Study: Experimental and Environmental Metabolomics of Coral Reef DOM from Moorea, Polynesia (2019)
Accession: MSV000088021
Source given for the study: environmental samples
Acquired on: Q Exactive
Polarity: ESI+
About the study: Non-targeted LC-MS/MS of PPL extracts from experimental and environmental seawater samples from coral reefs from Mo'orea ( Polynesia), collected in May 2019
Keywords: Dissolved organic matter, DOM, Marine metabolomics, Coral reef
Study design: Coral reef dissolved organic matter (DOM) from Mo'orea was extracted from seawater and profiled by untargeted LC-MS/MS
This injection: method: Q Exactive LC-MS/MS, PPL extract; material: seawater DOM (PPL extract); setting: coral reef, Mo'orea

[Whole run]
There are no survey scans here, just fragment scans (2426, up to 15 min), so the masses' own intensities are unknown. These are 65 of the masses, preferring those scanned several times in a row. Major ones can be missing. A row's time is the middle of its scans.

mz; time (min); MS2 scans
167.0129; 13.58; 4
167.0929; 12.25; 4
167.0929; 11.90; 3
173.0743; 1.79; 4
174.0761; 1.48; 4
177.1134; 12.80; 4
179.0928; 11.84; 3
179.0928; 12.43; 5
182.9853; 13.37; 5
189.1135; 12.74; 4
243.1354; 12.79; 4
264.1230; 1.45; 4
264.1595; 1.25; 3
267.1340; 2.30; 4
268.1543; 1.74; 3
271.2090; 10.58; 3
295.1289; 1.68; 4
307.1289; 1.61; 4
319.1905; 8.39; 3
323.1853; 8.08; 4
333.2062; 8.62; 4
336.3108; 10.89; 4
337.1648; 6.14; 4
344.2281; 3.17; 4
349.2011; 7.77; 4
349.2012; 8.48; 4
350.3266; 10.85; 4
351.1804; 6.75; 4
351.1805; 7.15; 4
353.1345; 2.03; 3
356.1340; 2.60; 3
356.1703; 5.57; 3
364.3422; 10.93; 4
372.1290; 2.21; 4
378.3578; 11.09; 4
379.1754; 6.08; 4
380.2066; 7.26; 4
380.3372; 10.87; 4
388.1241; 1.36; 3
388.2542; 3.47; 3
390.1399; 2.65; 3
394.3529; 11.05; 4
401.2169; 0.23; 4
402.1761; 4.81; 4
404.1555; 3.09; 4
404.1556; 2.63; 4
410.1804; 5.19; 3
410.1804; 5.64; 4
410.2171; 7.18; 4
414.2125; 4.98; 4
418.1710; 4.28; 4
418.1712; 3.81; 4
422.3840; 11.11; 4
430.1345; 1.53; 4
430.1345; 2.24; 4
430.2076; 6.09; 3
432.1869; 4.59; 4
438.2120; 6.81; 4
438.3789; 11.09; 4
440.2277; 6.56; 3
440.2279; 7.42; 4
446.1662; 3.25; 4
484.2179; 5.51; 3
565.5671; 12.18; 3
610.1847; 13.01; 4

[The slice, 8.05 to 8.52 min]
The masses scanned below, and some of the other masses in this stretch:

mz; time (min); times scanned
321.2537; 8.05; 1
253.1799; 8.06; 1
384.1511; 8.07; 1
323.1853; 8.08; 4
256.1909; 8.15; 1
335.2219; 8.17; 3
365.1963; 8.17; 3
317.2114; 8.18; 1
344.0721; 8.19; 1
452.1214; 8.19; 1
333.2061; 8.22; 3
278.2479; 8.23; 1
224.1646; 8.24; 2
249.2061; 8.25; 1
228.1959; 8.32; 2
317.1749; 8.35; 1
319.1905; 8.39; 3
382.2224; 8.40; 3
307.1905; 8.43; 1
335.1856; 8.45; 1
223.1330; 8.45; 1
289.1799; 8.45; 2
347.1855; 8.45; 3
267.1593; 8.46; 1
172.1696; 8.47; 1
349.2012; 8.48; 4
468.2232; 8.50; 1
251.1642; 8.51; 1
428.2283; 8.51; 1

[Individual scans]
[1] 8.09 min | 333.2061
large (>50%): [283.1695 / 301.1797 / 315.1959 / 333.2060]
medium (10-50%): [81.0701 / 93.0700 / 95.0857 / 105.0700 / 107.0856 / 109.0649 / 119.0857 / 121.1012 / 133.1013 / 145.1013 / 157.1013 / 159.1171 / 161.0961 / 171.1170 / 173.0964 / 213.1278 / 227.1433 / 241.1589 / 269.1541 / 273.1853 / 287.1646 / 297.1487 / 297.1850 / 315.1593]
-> The ion is C20H29O4+. (p = 1.00).
Assigned peaks: m/z 81.0701 C6H9+; m/z 93.0700 C7H9+; m/z 95.0857 C7H11+; m/z 105.0700 C8H9+; m/z 107.0856 C8H11+; m/z 109.0649 C7H9O+; m/z 119.0857 C9H11+; m/z 121.1012 C9H13+; m/z 133.1013 C10H13+; m/z 145.1013 C11H13+; m/z 157.1013 C12H13+; m/z 159.1171 C12H15+; m/z 161.0961 C11H13O+; m/z 171.1170 C13H15+; m/z 173.0964 C12H13O+; m/z 213.1278 C15H17O+; m/z 227.1433 C16H19O+; m/z 241.1589 C17H21O+ (loss of C3H8O3); m/z 269.1541 C18H21O2+; m/z 273.1853 C18H25O2+ (loss of C2H4O2); m/z 283.1695 C19H23O2+; m/z 287.1646 C18H23O3+ (loss of C2H6O); m/z 297.1850 C20H25O2+ (loss of 2 H2O); m/z 301.1797 C19H25O3+ (loss of CH4O); m/z 315.1959 C20H27O3+ (loss of H2O); m/z 333.2060 C20H29O4+ precursor

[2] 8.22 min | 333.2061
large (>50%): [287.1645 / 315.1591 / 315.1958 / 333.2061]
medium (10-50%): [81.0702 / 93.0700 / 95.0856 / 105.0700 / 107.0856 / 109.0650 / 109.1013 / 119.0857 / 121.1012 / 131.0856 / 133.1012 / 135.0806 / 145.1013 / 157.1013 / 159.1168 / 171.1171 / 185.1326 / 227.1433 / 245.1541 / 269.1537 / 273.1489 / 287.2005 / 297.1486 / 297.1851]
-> The ion is C20H29O4+. (p = 1.00).
Assigned peaks: m/z 81.0702 C6H9+; m/z 93.0700 C7H9+; m/z 95.0856 C7H11+; m/z 105.0700 C8H9+; m/z 107.0856 C8H11+; m/z 109.0650 C7H9O+; m/z 109.1013 C8H13+; m/z 119.0857 C9H11+; m/z 121.1012 C9H13+; m/z 131.0856 C10H11+; m/z 133.1012 C10H13+; m/z 135.0806 C9H11O+; m/z 145.1013 C11H13+; m/z 157.1013 C12H13+; m/z 159.1168 C12H15+; m/z 171.1171 C13H15+; m/z 185.1326 C14H17+; m/z 227.1433 C16H19O+; m/z 245.1541 C16H21O2+ (loss of C4H8O2); m/z 269.1537 C18H21O2+; m/z 273.1489 C17H21O3+ (loss of C3H8O); m/z 287.1645 C18H23O3+ (loss of C2H6O); m/z 287.2005 C19H27O2+ (loss of CH2O2); m/z 297.1851 C20H25O2+ (loss of 2 H2O); m/z 315.1958 C20H27O3+ (loss of H2O); m/z 333.2061 C20H29O4+ precursor

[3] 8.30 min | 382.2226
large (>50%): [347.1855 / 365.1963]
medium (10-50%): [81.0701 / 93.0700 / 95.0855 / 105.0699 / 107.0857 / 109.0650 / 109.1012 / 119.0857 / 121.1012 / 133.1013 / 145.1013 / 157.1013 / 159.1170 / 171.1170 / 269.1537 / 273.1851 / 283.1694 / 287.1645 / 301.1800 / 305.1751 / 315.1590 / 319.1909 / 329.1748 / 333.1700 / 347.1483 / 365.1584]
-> C20H32NO6+; most likely C20H28O6 as [M+NH4]+. No structure assigned. (p = 0.97).
Assigned peaks: m/z 81.0701 C6H9+; m/z 93.0700 C7H9+; m/z 95.0855 C7H11+; m/z 105.0699 C8H9+; m/z 107.0857 C8H11+; m/z 109.0650 C7H9O+; m/z 109.1012 C8H13+; m/z 119.0857 C9H11+; m/z 121.1012 C9H13+; m/z 133.1013 C10H13+; m/z 145.1013 C11H13+; m/z 157.1013 C12H13+; m/z 159.1170 C12H15+; m/z 171.1170 C13H15+; m/z 269.1537 C18H21O2+; m/z 273.1851 C18H25O2+; m/z 283.1694 C19H23O2+; m/z 287.1645 C18H23O3+; m/z 301.1800 C19H25O3+; m/z 305.1751 C18H25O4+ (loss of C2H7NO2); m/z 315.1590 C19H23O4+; m/z 319.1909 C19H27O4+ (loss of CH5NO2); m/z 329.1748 C20H25O4+ (loss of 2 H2O + NH3); m/z 333.1700 C19H25O5+; m/z 347.1855 C20H27O5+ (loss of H2O + NH3); m/z 365.1963 C20H29O6+ (loss of NH3)

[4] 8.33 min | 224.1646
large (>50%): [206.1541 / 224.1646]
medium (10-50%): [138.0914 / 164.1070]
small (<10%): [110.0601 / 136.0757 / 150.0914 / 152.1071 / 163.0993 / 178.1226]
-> C13H22NO2+; most likely C13H21NO2 as [M+H]+. No structure assigned. (p = 0.84).
Assigned peaks: m/z 110.0601 C6H8NO+; m/z 138.0914 C8H12NO+ (loss of C5H10O); m/z 152.1071 C9H14NO+ (loss of C4H8O); m/z 164.1070 C10H14NO+ (loss of C3H8O); m/z 178.1226 C11H16NO+ (loss of C2H6O); m/z 206.1541 C13H20NO+ (loss of H2O); m/z 224.1646 C13H22NO2+ precursor

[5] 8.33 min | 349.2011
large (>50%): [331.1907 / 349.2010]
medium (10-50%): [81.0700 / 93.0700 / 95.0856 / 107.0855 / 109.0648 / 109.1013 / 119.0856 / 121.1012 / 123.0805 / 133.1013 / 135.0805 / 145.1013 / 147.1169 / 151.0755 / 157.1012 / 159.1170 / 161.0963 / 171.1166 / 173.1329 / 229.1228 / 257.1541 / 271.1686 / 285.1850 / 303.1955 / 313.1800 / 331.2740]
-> C20H29O5+; most likely C20H28O5 as [M+H]+. No structure assigned. (p = 0.79).
Assigned peaks: m/z 81.0700 C6H9+; m/z 93.0700 C7H9+; m/z 95.0856 C7H11+; m/z 107.0855 C8H11+; m/z 109.0648 C7H9O+; m/z 109.1013 C8H13+; m/z 119.0856 C9H11+; m/z 121.1012 C9H13+; m/z 123.0805 C8H11O+; m/z 133.1013 C10H13+; m/z 135.0805 C9H11O+; m/z 145.1013 C11H13+; m/z 147.1169 C11H15+; m/z 151.0755 C9H11O2+; m/z 157.1012 C12H13+; m/z 159.1170 C12H15+; m/z 161.0963 C11H13O+; m/z 171.1166 C13H15+; m/z 173.1329 C13H17+; m/z 229.1228 C15H17O2+; m/z 257.1541 C17H21O2+ (loss of C3H8O3); m/z 271.1686 C18H23O2+ (loss of C2H6O3); m/z 285.1850 C19H25O2+ (loss of CH2O2 + H2O); m/z 303.1955 C19H27O3+ (loss of CH2O2); m/z 313.1800 C20H25O3+ (loss of 2 H2O); m/z 331.1907 C20H27O4+ (loss of H2O); m/z 349.2010 C20H29O5+ precursor

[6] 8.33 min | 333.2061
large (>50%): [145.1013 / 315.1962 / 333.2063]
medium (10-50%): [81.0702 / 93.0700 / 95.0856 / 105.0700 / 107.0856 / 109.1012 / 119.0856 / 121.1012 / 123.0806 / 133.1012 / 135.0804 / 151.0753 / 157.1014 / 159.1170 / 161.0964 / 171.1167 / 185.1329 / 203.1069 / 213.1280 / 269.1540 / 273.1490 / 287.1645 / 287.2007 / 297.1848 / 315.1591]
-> The ion is C20H29O4+. (p = 1.00).
Assigned peaks: m/z 81.0702 C6H9+; m/z 93.0700 C7H9+; m/z 95.0856 C7H11+; m/z 105.0700 C8H9+; m/z 107.0856 C8H11+; m/z 109.1012 C8H13+; m/z 119.0856 C9H11+; m/z 121.1012 C9H13+; m/z 123.0806 C8H11O+; m/z 133.1012 C10H13+; m/z 135.0804 C9H11O+; m/z 145.1013 C11H13+; m/z 151.0753 C9H11O2+; m/z 157.1014 C12H13+; m/z 159.1170 C12H15+; m/z 161.0964 C11H13O+; m/z 171.1167 C13H15+; m/z 185.1329 C14H17+; m/z 203.1069 C13H15O2+; m/z 213.1280 C15H17O+; m/z 269.1540 C18H21O2+; m/z 273.1490 C17H21O3+ (loss of C3H8O); m/z 287.1645 C18H23O3+ (loss of C2H6O); m/z 287.2007 C19H27O2+ (loss of CH2O2); m/z 297.1848 C20H25O2+ (loss of 2 H2O); m/z 315.1962 C20H27O3+ (loss of H2O); m/z 333.2063 C20H29O4+ precursor

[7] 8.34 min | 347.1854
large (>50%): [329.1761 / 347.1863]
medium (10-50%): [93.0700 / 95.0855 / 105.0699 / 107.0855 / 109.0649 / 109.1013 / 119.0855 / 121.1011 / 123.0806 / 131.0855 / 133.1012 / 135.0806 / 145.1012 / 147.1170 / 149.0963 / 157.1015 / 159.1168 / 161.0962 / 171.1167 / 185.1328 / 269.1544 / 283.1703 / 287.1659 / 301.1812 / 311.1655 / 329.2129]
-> The ion is C20H27O5+. (p = 1.00).
Assigned peaks: m/z 93.0700 C7H9+; m/z 95.0855 C7H11+; m/z 105.0699 C8H9+; m/z 107.0855 C8H11+; m/z 109.0649 C7H9O+; m/z 109.1013 C8H13+; m/z 119.0855 C9H11+; m/z 121.1011 C9H13+; m/z 123.0806 C8H11O+; m/z 131.0855 C10H11+; m/z 133.1012 C10H13+; m/z 135.0806 C9H11O+; m/z 145.1012 C11H13+; m/z 147.1170 C11H15+; m/z 149.0963 C10H13O+; m/z 157.1015 C12H13+; m/z 159.1168 C12H15+; m/z 161.0962 C11H13O+; m/z 171.1167 C13H15+; m/z 185.1328 C14H17+; m/z 269.1544 C18H21O2+ (loss of C2H6O3); m/z 283.1703 C19H23O2+ (loss of CH2O2 + H2O); m/z 301.1812 C19H25O3+ (loss of CH2O2); m/z 311.1655 C20H23O3+ (loss of 2 H2O); m/z 329.1761 C20H25O4+ (loss of H2O); m/z 347.1863 C20H27O5+ precursor

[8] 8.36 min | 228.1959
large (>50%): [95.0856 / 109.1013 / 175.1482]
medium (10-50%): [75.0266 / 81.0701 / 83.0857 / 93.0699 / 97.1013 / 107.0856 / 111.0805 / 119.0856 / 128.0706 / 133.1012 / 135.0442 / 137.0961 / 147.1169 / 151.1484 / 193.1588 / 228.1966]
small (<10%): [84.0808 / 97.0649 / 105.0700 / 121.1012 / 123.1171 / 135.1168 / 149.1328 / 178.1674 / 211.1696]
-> The ion is C13H26NO2+. (p = 1.00). Class: Fatty Acyls.
Assigned peaks: m/z 81.0701 C6H9+; m/z 83.0857 C6H11+; m/z 84.0808 C5H10N+; m/z 93.0699 C7H9+; m/z 95.0856 C7H11+; m/z 97.0649 C6H9O+; m/z 97.1013 C7H13+; m/z 105.0700 C8H9+; m/z 107.0856 C8H11+; m/z 109.1013 C8H13+; m/z 111.0805 C7H11O+; m/z 119.0856 C9H11+; m/z 121.1012 C9H13+; m/z 123.1171 C9H15+; m/z 128.0706 C6H10NO2+; m/z 133.1012 C10H13+; m/z 135.1168 C10H15+; m/z 147.1169 C11H15+; m/z 149.1328 C11H17+; m/z 151.1484 C11H19+ (loss of C2H7NO2); m/z 175.1482 C13H19+ (loss of 2 H2O + NH3); m/z 193.1588 C13H21O+ (loss of H2O + NH3); m/z 211.1696 C13H23O2+ (loss of NH3); m/z 228.1966 C13H26NO2+ precursor

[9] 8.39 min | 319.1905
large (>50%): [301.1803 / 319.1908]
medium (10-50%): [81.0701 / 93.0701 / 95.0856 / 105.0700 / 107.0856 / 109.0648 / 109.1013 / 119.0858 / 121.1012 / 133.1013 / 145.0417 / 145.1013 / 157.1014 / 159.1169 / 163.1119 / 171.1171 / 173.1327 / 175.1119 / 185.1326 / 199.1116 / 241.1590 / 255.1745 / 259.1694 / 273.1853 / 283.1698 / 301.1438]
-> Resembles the [M+H]+ spectrum of 3,8,12,16-tetramethyl-7,18-dioxatricyclo[13.3.0.06,8]octadeca-2,11,15-trien-17-one (CC1=CCCC2(C)OC2CCC(C)=CC2OC(=O)C(C)=C2CC1, m/z 317.2111); the precursor differs by +O -CH2. (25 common, 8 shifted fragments) That gives C19H26O4 ([M+H]+). The formula is firmer than the structure.
Assigned peaks: m/z 81.0701 C6H9+; m/z 93.0701 C7H9+; m/z 95.0856 C7H11+; m/z 105.0700 C8H9+; m/z 107.0856 C8H11+; m/z 109.0648 C7H9O+; m/z 109.1013 C8H13+; m/z 119.0858 C9H11+; m/z 121.1012 C9H13+; m/z 133.1013 C10H13+; m/z 145.1013 C11H13+; m/z 157.1014 C12H13+; m/z 159.1169 C12H15+; m/z 171.1171 C13H15+; m/z 173.1327 C13H17+; m/z 175.1119 C12H15O+; m/z 185.1326 C14H17+; m/z 199.1116 C14H15O+; m/z 241.1590 C17H21O+ (loss of C2H6O3); m/z 255.1745 C18H23O+ (loss of CH2O2 + H2O); m/z 259.1694 C17H23O2+ (loss of C2H4O2); m/z 273.1853 C18H25O2+ (loss of CH2O2); m/z 283.1698 C19H23O2+ (loss of 2 H2O); m/z 301.1803 C19H25O3+ (loss of H2O); m/z 319.1908 C19H27O4+ precursor

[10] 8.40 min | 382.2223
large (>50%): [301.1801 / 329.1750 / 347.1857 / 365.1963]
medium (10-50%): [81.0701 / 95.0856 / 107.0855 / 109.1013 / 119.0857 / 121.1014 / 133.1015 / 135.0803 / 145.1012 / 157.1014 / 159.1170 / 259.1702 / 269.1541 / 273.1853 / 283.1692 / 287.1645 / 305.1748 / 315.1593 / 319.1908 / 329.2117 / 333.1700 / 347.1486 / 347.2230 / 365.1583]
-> C20H32NO6+; most likely C20H28O6 as [M+NH4]+. No structure assigned. (p = 0.97).
Assigned peaks: m/z 81.0701 C6H9+; m/z 95.0856 C7H11+; m/z 107.0855 C8H11+; m/z 109.1013 C8H13+; m/z 119.0857 C9H11+; m/z 121.1014 C9H13+; m/z 133.1015 C10H13+; m/z 135.0803 C9H11O+; m/z 145.1012 C11H13+; m/z 157.1014 C12H13+; m/z 159.1170 C12H15+; m/z 259.1702 C17H23O2+; m/z 269.1541 C18H21O2+; m/z 273.1853 C18H25O2+; m/z 283.1692 C19H23O2+; m/z 287.1645 C18H23O3+; m/z 301.1801 C19H25O3+; m/z 305.1748 C18H25O4+ (loss of C2H7NO2); m/z 315.1593 C19H23O4+; m/z 319.1908 C19H27O4+ (loss of CH5NO2); m/z 329.1750 C20H25O4+ (loss of 2 H2O + NH3); m/z 333.1700 C19H25O5+; m/z 347.1857 C20H27O5+ (loss of H2O + NH3); m/z 365.1963 C20H29O6+ (loss of NH3)

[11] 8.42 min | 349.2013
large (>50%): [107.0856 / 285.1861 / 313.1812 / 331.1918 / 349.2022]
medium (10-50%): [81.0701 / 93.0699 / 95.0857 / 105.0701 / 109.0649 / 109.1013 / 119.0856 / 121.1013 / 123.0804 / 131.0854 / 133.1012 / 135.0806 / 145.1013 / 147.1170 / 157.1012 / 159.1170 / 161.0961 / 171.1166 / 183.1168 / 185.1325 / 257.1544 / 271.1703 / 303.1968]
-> C20H29O5+; most likely C20H28O5 as [M+H]+. No structure assigned. (p = 0.90).
Assigned peaks: m/z 81.0701 C6H9+; m/z 93.0699 C7H9+; m/z 95.0857 C7H11+; m/z 105.0701 C8H9+; m/z 107.0856 C8H11+; m/z 109.0649 C7H9O+; m/z 109.1013 C8H13+; m/z 119.0856 C9H11+; m/z 121.1013 C9H13+; m/z 123.0804 C8H11O+; m/z 131.0854 C10H11+; m/z 133.1012 C10H13+; m/z 135.0806 C9H11O+; m/z 145.1013 C11H13+; m/z 147.1170 C11H15+; m/z 157.1012 C12H13+; m/z 159.1170 C12H15+; m/z 161.0961 C11H13O+; m/z 171.1166 C13H15+; m/z 183.1168 C14H15+; m/z 185.1325 C14H17+; m/z 257.1544 C17H21O2+ (loss of C3H8O3); m/z 271.1703 C18H23O2+ (loss of C2H6O3); m/z 285.1861 C19H25O2+ (loss of CH2O2 + H2O); m/z 303.1968 C19H27O3+ (loss of CH2O2); m/z 313.1812 C20H25O3+ (loss of 2 H2O); m/z 331.1918 C20H27O4+ (loss of H2O); m/z 349.2022 C20H29O5+ precursor

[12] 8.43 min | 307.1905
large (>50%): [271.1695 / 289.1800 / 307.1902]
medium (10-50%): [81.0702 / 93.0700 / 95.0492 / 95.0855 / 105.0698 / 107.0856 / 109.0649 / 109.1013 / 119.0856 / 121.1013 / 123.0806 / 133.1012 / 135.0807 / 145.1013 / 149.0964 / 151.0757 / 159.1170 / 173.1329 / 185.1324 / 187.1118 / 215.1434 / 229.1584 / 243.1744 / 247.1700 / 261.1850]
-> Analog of parthenolide (C=C1C(=O)OC2C1CCC(C)=CCCC1(C)OC21); mass difference +58.0419, +C3H6O. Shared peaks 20, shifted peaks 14. That gives C18H26O4 ([M+H]+). The scaffold is a hypothesis.
Assigned peaks: m/z 81.0702 C6H9+; m/z 93.0700 C7H9+; m/z 95.0855 C7H11+; m/z 105.0698 C8H9+; m/z 107.0856 C8H11+; m/z 109.0649 C7H9O+; m/z 109.1013 C8H13+; m/z 119.0856 C9H11+; m/z 121.1013 C9H13+; m/z 123.0806 C8H11O+; m/z 133.1012 C10H13+; m/z 145.1013 C11H13+; m/z 149.0964 C10H13O+; m/z 151.0757 C9H11O2+; m/z 159.1170 C12H15+; m/z 185.1324 C14H17+; m/z 187.1118 C13H15O+; m/z 215.1434 C15H19O+ (loss of C3H8O3); m/z 229.1584 C16H21O+ (loss of C2H6O3); m/z 243.1744 C17H23O+ (loss of CH2O2 + H2O); m/z 247.1700 C16H23O2+ (loss of C2H4O2); m/z 261.1850 C17H25O2+ (loss of CH2O2); m/z 271.1695 C18H23O2+ (loss of 2 H2O); m/z 289.1800 C18H25O3+ (loss of H2O); m/z 307.1902 C18H27O4+ precursor

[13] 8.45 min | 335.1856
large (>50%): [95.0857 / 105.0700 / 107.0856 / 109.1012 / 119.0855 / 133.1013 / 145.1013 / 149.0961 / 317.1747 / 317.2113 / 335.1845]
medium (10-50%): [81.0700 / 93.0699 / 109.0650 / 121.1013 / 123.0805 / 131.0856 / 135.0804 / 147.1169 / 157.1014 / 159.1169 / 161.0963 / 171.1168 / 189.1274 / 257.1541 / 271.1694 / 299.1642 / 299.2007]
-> The ion is C19H27O5+. (p = 1.00).
Assigned peaks: m/z 81.0700 C6H9+; m/z 93.0699 C7H9+; m/z 95.0857 C7H11+; m/z 105.0700 C8H9+; m/z 107.0856 C8H11+; m/z 109.0650 C7H9O+; m/z 109.1012 C8H13+; m/z 119.0855 C9H11+; m/z 121.1013 C9H13+; m/z 123.0805 C8H11O+; m/z 131.0856 C10H11+; m/z 133.1013 C10H13+; m/z 135.0804 C9H11O+; m/z 145.1013 C11H13+; m/z 147.1169 C11H15+; m/z 149.0961 C10H13O+; m/z 157.1014 C12H13+; m/z 159.1169 C12H15+; m/z 161.0963 C11H13O+; m/z 171.1168 C13H15+; m/z 189.1274 C13H17O+; m/z 257.1541 C17H21O2+ (loss of C2H6O3); m/z 271.1694 C18H23O2+ (loss of CH2O2 + H2O); m/z 299.1642 C19H23O3+ (loss of 2 H2O); m/z 317.1747 C19H25O4+ (loss of H2O); m/z 335.1845 C19H27O5+ precursor

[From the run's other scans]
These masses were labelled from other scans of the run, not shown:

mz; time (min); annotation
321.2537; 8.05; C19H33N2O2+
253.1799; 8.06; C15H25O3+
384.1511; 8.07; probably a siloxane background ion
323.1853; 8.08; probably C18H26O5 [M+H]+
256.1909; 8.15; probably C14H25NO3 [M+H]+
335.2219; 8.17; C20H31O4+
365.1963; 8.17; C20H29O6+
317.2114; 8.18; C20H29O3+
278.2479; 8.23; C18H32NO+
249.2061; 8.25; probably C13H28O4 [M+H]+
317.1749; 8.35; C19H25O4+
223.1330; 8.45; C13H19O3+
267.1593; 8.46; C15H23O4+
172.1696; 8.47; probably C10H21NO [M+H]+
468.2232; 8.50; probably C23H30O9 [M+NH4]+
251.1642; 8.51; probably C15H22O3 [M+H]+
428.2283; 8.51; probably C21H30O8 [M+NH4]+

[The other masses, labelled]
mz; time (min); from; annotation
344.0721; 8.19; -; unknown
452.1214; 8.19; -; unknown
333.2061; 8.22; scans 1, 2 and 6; C20H29O4+
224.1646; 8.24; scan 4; probably C13H21NO2 [M+H]+
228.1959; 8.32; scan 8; C13H26NO2+
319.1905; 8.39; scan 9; probably C19H26O4 [M+H]+
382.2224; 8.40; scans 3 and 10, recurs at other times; probably C20H28O6 [M+NH4]+ (perhaps background, or a peak's tail)
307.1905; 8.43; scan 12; probably C18H26O4 [M+H]+
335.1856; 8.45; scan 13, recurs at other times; C19H27O5+ (perhaps background, or a peak's tail)
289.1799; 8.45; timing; probably [M+H-H2O]+ of the molecule that gives 307.1905 (C18H26O4)
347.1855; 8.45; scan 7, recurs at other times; C20H27O5+ (perhaps background, or a peak's tail)
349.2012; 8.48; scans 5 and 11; probably C20H28O5 [M+H]+

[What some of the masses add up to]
- At 8.43 min, 2 masses probably come from one molecule, C18H26O4: 307.1905 [M+H]+ and 289.1799 [M+H-H2O]+.